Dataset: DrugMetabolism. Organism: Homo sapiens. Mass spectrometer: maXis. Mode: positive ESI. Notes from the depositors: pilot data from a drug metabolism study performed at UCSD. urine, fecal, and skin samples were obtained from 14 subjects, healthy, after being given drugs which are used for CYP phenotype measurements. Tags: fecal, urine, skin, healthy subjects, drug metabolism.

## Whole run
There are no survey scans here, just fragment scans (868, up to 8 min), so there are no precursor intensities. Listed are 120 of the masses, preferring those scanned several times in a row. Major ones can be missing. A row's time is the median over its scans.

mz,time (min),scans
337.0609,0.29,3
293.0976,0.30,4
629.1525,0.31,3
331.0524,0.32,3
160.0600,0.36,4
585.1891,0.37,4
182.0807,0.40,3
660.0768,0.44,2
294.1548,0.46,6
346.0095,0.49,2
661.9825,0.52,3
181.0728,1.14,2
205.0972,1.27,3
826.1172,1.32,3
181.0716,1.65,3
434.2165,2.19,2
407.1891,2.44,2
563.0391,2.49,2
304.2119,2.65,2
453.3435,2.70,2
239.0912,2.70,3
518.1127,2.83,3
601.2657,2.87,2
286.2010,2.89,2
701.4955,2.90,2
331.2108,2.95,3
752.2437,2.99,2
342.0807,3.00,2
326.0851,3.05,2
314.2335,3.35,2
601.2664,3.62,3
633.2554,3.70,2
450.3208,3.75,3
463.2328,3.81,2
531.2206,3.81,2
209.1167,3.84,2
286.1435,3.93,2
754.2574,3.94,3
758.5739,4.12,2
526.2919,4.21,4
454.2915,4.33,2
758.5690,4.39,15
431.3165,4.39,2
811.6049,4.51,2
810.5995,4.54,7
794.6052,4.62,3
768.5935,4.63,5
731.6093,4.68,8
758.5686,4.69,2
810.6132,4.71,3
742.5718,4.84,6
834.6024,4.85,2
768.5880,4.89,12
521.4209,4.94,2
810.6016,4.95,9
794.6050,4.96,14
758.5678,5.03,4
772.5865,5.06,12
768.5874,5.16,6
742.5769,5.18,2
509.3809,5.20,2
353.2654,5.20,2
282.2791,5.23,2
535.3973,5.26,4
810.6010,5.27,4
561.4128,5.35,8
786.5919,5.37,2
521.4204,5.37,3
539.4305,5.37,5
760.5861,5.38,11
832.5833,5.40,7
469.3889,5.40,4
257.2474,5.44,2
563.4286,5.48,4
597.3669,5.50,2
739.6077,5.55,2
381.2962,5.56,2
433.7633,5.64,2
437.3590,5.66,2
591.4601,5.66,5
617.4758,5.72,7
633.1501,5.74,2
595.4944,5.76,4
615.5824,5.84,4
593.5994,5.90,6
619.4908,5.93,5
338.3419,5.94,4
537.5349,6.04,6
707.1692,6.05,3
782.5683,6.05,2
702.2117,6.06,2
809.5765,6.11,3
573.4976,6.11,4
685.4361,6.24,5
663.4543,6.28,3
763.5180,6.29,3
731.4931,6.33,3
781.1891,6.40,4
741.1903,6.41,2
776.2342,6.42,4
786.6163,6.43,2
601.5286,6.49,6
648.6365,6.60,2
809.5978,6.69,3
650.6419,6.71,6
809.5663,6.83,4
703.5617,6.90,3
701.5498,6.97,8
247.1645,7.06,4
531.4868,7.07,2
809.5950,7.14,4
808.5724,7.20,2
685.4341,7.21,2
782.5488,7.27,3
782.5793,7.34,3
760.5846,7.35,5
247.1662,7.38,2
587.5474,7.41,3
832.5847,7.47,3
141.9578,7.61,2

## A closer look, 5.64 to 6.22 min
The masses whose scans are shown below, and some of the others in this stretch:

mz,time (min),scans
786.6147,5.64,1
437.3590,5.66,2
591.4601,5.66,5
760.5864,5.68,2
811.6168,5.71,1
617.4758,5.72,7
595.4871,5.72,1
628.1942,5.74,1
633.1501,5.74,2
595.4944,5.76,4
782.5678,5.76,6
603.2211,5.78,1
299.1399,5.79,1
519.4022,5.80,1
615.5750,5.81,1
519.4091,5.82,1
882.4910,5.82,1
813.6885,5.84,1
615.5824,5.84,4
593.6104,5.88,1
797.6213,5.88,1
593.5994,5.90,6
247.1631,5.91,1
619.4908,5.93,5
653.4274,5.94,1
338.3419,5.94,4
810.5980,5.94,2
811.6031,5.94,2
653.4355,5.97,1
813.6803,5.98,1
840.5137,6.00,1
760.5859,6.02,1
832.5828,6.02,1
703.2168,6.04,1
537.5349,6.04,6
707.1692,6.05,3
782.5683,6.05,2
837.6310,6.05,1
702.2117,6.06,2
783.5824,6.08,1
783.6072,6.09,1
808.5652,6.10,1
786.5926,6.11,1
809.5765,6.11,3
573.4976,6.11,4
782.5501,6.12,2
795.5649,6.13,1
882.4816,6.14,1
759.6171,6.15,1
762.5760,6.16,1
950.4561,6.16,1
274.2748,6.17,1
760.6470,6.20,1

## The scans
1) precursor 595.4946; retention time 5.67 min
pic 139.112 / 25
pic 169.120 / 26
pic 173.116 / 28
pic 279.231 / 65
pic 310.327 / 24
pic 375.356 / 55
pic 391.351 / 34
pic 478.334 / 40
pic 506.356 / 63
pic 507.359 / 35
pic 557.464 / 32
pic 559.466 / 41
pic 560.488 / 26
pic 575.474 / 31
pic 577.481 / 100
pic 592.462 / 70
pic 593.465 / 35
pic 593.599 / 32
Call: Composition C36H67O6+; not identified further. This scan alone may not settle the call. Much of the strong signal is not assigned to this ion.

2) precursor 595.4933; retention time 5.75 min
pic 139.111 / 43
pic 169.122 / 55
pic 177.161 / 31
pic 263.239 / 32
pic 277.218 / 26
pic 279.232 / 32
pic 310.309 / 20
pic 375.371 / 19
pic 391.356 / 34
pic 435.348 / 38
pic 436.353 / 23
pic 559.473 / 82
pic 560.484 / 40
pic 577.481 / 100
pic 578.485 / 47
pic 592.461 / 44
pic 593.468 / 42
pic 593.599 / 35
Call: Best ion formula, uncertain: C36H67O6+. Estimated probability 0.63.
Peak assignments:
  139.111 C9H15O+
  169.122 C10H17O2+
  277.218 C18H29O2+
  279.232 C18H31O2+
  391.356 C26H47O2+
  435.348 C27H47O4+ (loss of C9H20O2)
  559.473 C36H63O4+ (loss of 2 H2O)
  577.481 C36H65O5+ (loss of H2O)

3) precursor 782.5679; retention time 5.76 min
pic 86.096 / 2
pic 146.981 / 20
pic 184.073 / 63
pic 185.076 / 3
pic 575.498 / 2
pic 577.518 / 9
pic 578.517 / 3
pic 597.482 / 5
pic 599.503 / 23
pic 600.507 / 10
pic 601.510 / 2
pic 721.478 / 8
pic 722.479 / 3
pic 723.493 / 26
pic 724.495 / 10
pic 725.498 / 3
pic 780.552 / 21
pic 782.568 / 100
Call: Best ion formula, uncertain: C42H82NNaO8P+. Estimated probability 0.86. Likely class: Glycerophospholipids.
Peak assignments:
  146.981 C2H5NaO4P+
  723.493 C39H73NaO8P+ (loss of C3H9N)
  782.568 C42H82NNaO8P+ (precursor)

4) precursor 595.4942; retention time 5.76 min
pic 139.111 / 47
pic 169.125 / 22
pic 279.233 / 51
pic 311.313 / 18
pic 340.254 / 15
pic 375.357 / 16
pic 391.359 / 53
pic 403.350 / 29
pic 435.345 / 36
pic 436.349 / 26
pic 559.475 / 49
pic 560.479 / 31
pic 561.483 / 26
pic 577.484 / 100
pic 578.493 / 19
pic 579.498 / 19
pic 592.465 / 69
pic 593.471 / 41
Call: Best ion formula, uncertain: C36H67O6+. Estimated probability 0.60.
Peak assignments:
  139.111 C9H15O+
  279.233 C18H31O2+
  375.357 C26H47O+
  391.359 C26H47O2+
  435.345 C27H47O4+ (loss of C9H20O2)
  559.475 C36H63O4+ (loss of 2 H2O)
  577.484 C36H65O5+ (loss of H2O)

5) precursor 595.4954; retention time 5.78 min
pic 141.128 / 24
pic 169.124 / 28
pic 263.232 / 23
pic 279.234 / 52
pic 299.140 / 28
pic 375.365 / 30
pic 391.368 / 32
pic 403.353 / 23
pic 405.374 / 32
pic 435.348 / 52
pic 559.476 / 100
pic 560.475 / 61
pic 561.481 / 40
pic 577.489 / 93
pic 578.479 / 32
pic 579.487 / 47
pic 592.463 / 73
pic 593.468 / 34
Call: Best ion formula, uncertain: C36H67O6+.

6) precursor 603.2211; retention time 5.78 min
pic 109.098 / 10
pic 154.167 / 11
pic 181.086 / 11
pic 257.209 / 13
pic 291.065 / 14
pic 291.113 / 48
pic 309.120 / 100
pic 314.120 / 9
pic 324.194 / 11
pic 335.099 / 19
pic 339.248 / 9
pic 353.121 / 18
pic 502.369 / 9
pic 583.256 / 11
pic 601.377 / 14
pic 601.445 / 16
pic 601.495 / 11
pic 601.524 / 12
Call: Ranked ion formulas (unconfirmed): C34H35O10+ 0.24; C32H36NaO10+ 0.08.

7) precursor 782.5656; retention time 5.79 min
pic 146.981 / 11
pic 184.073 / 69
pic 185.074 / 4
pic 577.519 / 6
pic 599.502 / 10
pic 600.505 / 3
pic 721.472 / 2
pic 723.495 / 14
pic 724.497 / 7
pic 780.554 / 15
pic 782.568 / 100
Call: Best ion formula, uncertain: C44H81NO8P+. Estimated probability 0.70. Likely class: Glycerophospholipids.
Peak assignments:
  577.519 C37H69O4+
  599.502 C39H67O4+ (loss of C5H14NO4P)
  723.495 C41H72O8P+ (loss of C3H9N)
  782.568 C44H81NO8P+ (precursor)

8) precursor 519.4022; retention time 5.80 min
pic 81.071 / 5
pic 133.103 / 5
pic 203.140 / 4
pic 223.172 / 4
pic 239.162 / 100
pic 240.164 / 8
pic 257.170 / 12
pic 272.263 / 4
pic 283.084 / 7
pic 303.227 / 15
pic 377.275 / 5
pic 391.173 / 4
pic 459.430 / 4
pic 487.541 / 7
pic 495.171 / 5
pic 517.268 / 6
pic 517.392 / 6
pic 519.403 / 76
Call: Best ion formula, uncertain: C32H55O5+. This scan alone may not settle the call. Estimated probability 0.75.
Peak assignments:
  81.071 C6H9+
  203.140 C14H19O+
  239.162 C14H23O3+
  519.403 C32H55O5+ (precursor)

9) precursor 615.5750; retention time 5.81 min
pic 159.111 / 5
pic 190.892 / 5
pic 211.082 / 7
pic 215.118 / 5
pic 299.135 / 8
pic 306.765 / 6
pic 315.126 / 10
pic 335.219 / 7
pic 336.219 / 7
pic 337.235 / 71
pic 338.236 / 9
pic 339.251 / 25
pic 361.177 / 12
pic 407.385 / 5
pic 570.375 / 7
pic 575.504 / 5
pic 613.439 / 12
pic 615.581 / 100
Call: Best ion formula, uncertain: C38H76N2NaO2+. Another ion of the same compound would help confirm this.

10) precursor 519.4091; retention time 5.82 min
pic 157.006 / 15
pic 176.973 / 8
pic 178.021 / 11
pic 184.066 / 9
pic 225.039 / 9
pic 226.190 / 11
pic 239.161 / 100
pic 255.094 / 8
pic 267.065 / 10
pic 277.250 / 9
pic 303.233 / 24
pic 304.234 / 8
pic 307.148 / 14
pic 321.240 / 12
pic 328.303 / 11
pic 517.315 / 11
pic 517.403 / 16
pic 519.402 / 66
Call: Best ion formula, uncertain: C32H55O5+. This scan alone may not settle the call. Estimated probability 0.71.
Peak assignments:
  239.161 C14H23O3+
  277.250 C19H33O+
  303.233 C20H31O2+
  321.240 C20H33O3+ (loss of C12H22O2)
  519.402 C32H55O5+ (precursor)

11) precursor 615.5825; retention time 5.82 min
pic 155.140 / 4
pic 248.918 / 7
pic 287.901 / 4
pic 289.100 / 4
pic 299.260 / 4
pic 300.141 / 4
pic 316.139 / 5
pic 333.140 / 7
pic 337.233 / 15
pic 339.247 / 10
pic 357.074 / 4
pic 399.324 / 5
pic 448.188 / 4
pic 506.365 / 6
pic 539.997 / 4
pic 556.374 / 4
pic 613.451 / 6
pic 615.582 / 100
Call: Best ion formula, uncertain: C38H76N2NaO2+. Another ion of the same compound would help confirm this.

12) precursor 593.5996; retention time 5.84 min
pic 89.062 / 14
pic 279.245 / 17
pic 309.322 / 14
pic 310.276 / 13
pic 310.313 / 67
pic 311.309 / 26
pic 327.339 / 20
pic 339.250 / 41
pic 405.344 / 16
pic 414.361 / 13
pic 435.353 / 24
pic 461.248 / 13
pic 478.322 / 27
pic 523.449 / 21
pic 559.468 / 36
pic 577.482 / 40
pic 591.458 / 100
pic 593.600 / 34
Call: Best ion formula, uncertain: C38H77N2O2+. This scan alone may not settle the call. Much of the strong signal is not assigned to this ion.

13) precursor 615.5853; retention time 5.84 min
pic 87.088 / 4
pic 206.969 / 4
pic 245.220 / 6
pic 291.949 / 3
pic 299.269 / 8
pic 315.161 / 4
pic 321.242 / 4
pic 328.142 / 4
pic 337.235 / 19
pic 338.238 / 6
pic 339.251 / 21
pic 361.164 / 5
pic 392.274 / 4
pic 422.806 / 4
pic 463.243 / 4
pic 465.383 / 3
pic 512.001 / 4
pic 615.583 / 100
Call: Best ion formula, uncertain: C38H76N2NaO2+. Another ion of the same compound would help confirm this.

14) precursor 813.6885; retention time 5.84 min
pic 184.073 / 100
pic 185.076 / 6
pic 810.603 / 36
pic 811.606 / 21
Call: Likely formula C47H93N2O6P ([M+H]+, ion C47H94N2O6P+). Estimated probability 0.94. Likely class: Sphingolipids.
Peak assignments:
  184.073 C5H15NO4P+

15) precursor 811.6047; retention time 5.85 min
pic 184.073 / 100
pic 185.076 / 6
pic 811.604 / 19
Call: Probably PC 38:4, C46H84NO8P, as [M+H]+. What was isolated is the M+1 isotope of that ion. Estimated probability 0.84.

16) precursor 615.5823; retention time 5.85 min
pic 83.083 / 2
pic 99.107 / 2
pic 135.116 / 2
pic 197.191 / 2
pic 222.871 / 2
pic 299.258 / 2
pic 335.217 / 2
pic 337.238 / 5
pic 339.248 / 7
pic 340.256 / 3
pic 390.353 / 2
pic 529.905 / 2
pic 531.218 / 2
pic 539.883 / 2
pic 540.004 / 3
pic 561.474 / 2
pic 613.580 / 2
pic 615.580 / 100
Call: Best ion formula, uncertain: C38H76N2NaO2+. Another ion of the same compound would help confirm this.

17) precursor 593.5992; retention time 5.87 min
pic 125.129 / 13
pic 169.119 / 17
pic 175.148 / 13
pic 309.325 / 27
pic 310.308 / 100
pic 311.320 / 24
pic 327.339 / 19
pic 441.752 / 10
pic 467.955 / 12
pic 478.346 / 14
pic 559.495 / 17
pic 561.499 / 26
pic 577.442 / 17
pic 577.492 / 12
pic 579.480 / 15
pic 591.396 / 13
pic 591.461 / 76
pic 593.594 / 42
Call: Best ion formula, uncertain: C38H77N2O2+.

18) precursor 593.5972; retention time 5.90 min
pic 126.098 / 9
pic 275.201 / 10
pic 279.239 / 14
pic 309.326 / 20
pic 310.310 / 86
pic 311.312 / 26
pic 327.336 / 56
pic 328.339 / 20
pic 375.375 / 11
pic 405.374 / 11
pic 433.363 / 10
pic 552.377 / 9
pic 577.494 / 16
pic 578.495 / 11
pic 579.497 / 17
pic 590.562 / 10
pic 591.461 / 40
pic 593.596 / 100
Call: Likely formula C38H76N2O2 ([M+H]+, ion C38H77N2O2+).

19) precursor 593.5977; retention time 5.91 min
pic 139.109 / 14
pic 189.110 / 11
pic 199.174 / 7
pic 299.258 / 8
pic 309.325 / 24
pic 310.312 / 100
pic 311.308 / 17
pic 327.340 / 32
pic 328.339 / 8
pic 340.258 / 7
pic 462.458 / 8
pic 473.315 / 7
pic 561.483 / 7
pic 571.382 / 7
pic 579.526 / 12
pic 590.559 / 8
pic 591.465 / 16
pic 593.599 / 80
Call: Best ion formula, uncertain: C38H77N2O2+. Estimated probability 0.65. Likely class: Fatty Acyls.
Peak assignments:
  309.325 C20H41N2+
  310.312 C20H40NO+
  311.308 C19H39N2O+
  593.599 C38H77N2O2+ (precursor)
Candidates for C38H76N2O2 [M+H]+, with the chance of each:
  CCCCCCCCCCCCCCCCCC(=O)NCCNC(=O)CCCCCCCCCCCCCCCCC: 44%
  other: 56%

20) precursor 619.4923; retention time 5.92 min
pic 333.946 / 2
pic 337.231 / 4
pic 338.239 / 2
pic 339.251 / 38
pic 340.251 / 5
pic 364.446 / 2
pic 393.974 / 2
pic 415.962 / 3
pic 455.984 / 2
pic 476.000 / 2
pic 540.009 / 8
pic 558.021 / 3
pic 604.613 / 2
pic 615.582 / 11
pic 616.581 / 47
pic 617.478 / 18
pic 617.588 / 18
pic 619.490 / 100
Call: Best ion formula, uncertain: C38H67O6+. This scan alone may not settle the call.

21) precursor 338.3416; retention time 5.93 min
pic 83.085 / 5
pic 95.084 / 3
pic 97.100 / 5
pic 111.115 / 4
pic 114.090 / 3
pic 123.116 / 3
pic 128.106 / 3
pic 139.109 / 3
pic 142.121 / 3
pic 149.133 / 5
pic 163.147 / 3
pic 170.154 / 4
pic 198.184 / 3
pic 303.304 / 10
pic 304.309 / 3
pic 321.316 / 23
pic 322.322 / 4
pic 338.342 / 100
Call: [M+H]+ of FA 22:1 amide, C22H43NO; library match, given at the level the spectrum supports. Compound class: fatty acid amide.
Peak assignments:
  83.085 C6H11+
  95.084 C7H11+
  97.100 C7H13+
  111.115 C8H15+
  114.090 C6H12NO+
  123.116 C9H15+
  128.106 C7H14NO+
  142.121 C8H16NO+ (loss of C14H28)
  149.133 C11H17+
  163.147 C12H19+
  170.154 C10H20NO+ (loss of C12H24)
  198.184 C12H24NO+ (loss of C10H20)
  303.304 C22H39+ (loss of H2O + NH3)
  321.316 C22H41O+ (loss of NH3)
  338.342 C22H44NO+ (precursor)

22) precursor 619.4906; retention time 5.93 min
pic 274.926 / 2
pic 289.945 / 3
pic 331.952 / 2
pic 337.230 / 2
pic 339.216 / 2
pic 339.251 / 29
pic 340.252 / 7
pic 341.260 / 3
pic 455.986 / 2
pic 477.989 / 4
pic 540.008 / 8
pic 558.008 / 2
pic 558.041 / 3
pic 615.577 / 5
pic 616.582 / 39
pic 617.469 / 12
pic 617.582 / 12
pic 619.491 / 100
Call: Best ion formula, uncertain: C38H67O6+. This scan alone may not settle the call.

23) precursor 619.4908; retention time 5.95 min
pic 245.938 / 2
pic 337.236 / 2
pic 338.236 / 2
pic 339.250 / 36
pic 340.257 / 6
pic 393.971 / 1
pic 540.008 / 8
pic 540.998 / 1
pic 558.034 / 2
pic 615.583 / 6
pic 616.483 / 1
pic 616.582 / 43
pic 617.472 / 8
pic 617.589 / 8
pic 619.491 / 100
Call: Best ion formula, uncertain: C38H67O6+. This scan alone may not settle the call.

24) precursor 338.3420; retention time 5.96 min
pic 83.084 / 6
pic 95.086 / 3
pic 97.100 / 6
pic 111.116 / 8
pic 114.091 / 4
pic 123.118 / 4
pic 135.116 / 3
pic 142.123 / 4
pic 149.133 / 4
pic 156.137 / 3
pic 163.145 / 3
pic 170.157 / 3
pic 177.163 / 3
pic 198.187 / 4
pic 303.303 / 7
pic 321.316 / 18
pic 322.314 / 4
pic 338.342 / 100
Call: Likely formula C22H43NO ([M+H]+, ion C22H44NO+). Estimated probability 0.97. Likely class: Fatty Acyls.
Peak assignments:
  83.084 C6H11+
  95.086 C7H11+
  97.100 C7H13+
  111.116 C8H15+
  114.091 C6H12NO+
  123.118 C9H15+
  135.116 C10H15+
  142.123 C8H16NO+ (loss of C14H28)
  149.133 C11H17+
  156.137 C9H18NO+ (loss of C13H26)
  177.163 C13H21+
  303.303 C22H39+ (loss of H2O + NH3)
  321.316 C22H41O+ (loss of NH3)
  338.342 C22H44NO+ (precursor)

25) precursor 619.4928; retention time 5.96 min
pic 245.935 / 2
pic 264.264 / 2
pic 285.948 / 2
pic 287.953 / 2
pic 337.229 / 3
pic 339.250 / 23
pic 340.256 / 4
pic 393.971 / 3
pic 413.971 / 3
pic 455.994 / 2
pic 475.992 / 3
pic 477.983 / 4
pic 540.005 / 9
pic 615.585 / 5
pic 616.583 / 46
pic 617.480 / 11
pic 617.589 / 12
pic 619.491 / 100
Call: Best ion formula, uncertain: C38H67O6+. This scan alone may not settle the call.

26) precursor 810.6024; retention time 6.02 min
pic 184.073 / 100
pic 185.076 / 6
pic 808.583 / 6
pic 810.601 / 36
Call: Lipid: PC 38:4 (C46H84NO8P, [M+H]+). Only the total of carbons and double bonds is known.

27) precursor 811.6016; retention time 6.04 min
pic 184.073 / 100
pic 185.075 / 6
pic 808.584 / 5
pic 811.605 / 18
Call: Probably PC 38:4, C46H84NO8P, as [M+H]+. What was isolated is the M+1 isotope of that ion. Estimated probability 0.89.

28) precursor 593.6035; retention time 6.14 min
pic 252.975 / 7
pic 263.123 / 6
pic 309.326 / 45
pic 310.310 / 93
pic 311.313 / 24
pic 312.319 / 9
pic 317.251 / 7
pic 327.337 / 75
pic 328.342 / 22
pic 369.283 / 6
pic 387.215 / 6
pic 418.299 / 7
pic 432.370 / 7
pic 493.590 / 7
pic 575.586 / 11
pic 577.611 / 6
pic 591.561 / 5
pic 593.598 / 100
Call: Best ion formula, uncertain: C38H77N2O2+. This scan alone may not settle the call. Estimated probability 0.69.
Peak assignments:
  309.326 C20H41N2+
  310.310 C20H40NO+
  327.337 C20H43N2O+
  575.586 C38H75N2O+ (loss of H2O)
  593.598 C38H77N2O2+ (precursor)
Candidates for C38H76N2O2 [M+H]+, with the chance of each:
  CCCCCCCCCCCCCCCCCC(=O)NCCNC(=O)CCCCCCCCCCCCCCCCC: 25%
  CC(C)CCCCCCCCCCCCCCC(=O)NCCNC(=O)CCCCCCCCCCCCCCC(C)C: 3%
  other: 72%

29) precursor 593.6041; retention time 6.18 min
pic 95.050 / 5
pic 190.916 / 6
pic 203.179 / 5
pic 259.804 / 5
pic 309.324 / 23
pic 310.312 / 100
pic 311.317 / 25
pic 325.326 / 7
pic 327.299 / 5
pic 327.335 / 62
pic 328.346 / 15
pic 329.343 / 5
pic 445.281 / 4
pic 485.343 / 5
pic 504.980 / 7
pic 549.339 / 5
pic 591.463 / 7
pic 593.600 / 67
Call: Best ion formula, uncertain: C38H77N2O2+. This scan alone may not settle the call.

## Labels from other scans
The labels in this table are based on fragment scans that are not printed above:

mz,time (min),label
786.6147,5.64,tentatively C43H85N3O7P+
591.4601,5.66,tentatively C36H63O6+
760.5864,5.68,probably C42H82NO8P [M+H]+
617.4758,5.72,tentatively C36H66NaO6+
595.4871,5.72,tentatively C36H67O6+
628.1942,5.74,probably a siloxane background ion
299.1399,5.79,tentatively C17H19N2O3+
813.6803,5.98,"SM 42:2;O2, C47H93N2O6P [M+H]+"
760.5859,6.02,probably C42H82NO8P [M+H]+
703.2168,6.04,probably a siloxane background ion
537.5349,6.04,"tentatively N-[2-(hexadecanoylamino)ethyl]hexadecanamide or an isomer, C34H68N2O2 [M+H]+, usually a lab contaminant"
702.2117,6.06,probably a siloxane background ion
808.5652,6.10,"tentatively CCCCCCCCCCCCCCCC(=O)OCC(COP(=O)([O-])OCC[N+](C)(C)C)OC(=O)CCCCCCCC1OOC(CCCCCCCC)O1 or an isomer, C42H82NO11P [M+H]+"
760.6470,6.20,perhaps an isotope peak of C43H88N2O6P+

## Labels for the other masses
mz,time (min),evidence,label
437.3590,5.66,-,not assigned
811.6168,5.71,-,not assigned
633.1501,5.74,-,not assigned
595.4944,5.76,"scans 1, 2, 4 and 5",probably C36H67O6+ (the spectrum may be mixed)
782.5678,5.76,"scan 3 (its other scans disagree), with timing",probably [M+Na]+ of the molecule that gives 760.5864 (C42H82NO8P)
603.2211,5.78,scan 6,not assigned
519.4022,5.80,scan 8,tentatively C32H55O5+
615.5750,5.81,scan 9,tentatively C38H76N2NaO2+
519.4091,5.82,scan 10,tentatively C32H55O5+
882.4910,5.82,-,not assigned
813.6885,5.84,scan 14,probably C47H93N2O6P [M+H]+
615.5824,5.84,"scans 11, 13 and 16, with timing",probably [M+Na]+ of the molecule that gives 593.5994 (C38H76N2O2)
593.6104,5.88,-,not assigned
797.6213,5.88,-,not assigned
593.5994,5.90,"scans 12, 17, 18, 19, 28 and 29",probably C38H76N2O2 [M+H]+
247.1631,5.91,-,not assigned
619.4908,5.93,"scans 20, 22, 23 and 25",tentatively C38H67O6+
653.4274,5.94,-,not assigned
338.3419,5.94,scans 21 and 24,"putatively FA 22:1 amide, C22H43NO [M+H]+, usually a lab contaminant"
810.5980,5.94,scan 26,"PC 38:4, C46H84NO8P [M+H]+"
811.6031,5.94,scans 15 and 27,perhaps an isotope peak of C46H85NO8P+
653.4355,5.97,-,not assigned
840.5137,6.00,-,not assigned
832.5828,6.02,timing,probably [M+Na]+ of the molecule that gives 810.5980 (PC 38:4)
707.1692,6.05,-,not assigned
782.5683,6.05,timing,probably [M+Na]+ of the molecule that gives 760.5859 (C42H82NO8P)
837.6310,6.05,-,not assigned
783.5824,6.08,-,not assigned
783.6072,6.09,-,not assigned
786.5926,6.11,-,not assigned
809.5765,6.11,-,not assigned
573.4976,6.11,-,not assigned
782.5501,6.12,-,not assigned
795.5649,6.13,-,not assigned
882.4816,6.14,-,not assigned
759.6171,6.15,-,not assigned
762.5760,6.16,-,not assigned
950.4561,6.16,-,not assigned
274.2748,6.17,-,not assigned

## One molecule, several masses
- At 5.68 min, 2 masses probably come from one molecule, C42H82NO8P: 760.5864 [M+H]+ and 782.5678 [M+Na]+.
- At 5.90 min, 2 masses probably come from one molecule, C38H76N2O2: 593.5994 [M+H]+ and 615.5824 [M+Na]+.
- At 5.94 min, 2 masses probably come from one molecule, PC 38:4 (C46H84NO8P): 810.5980 [M+H]+ and 832.5828 [M+Na]+.
- At 6.02 min, 2 masses probably come from one molecule, C42H82NO8P: 760.5859 [M+H]+ and 782.5683 [M+Na]+.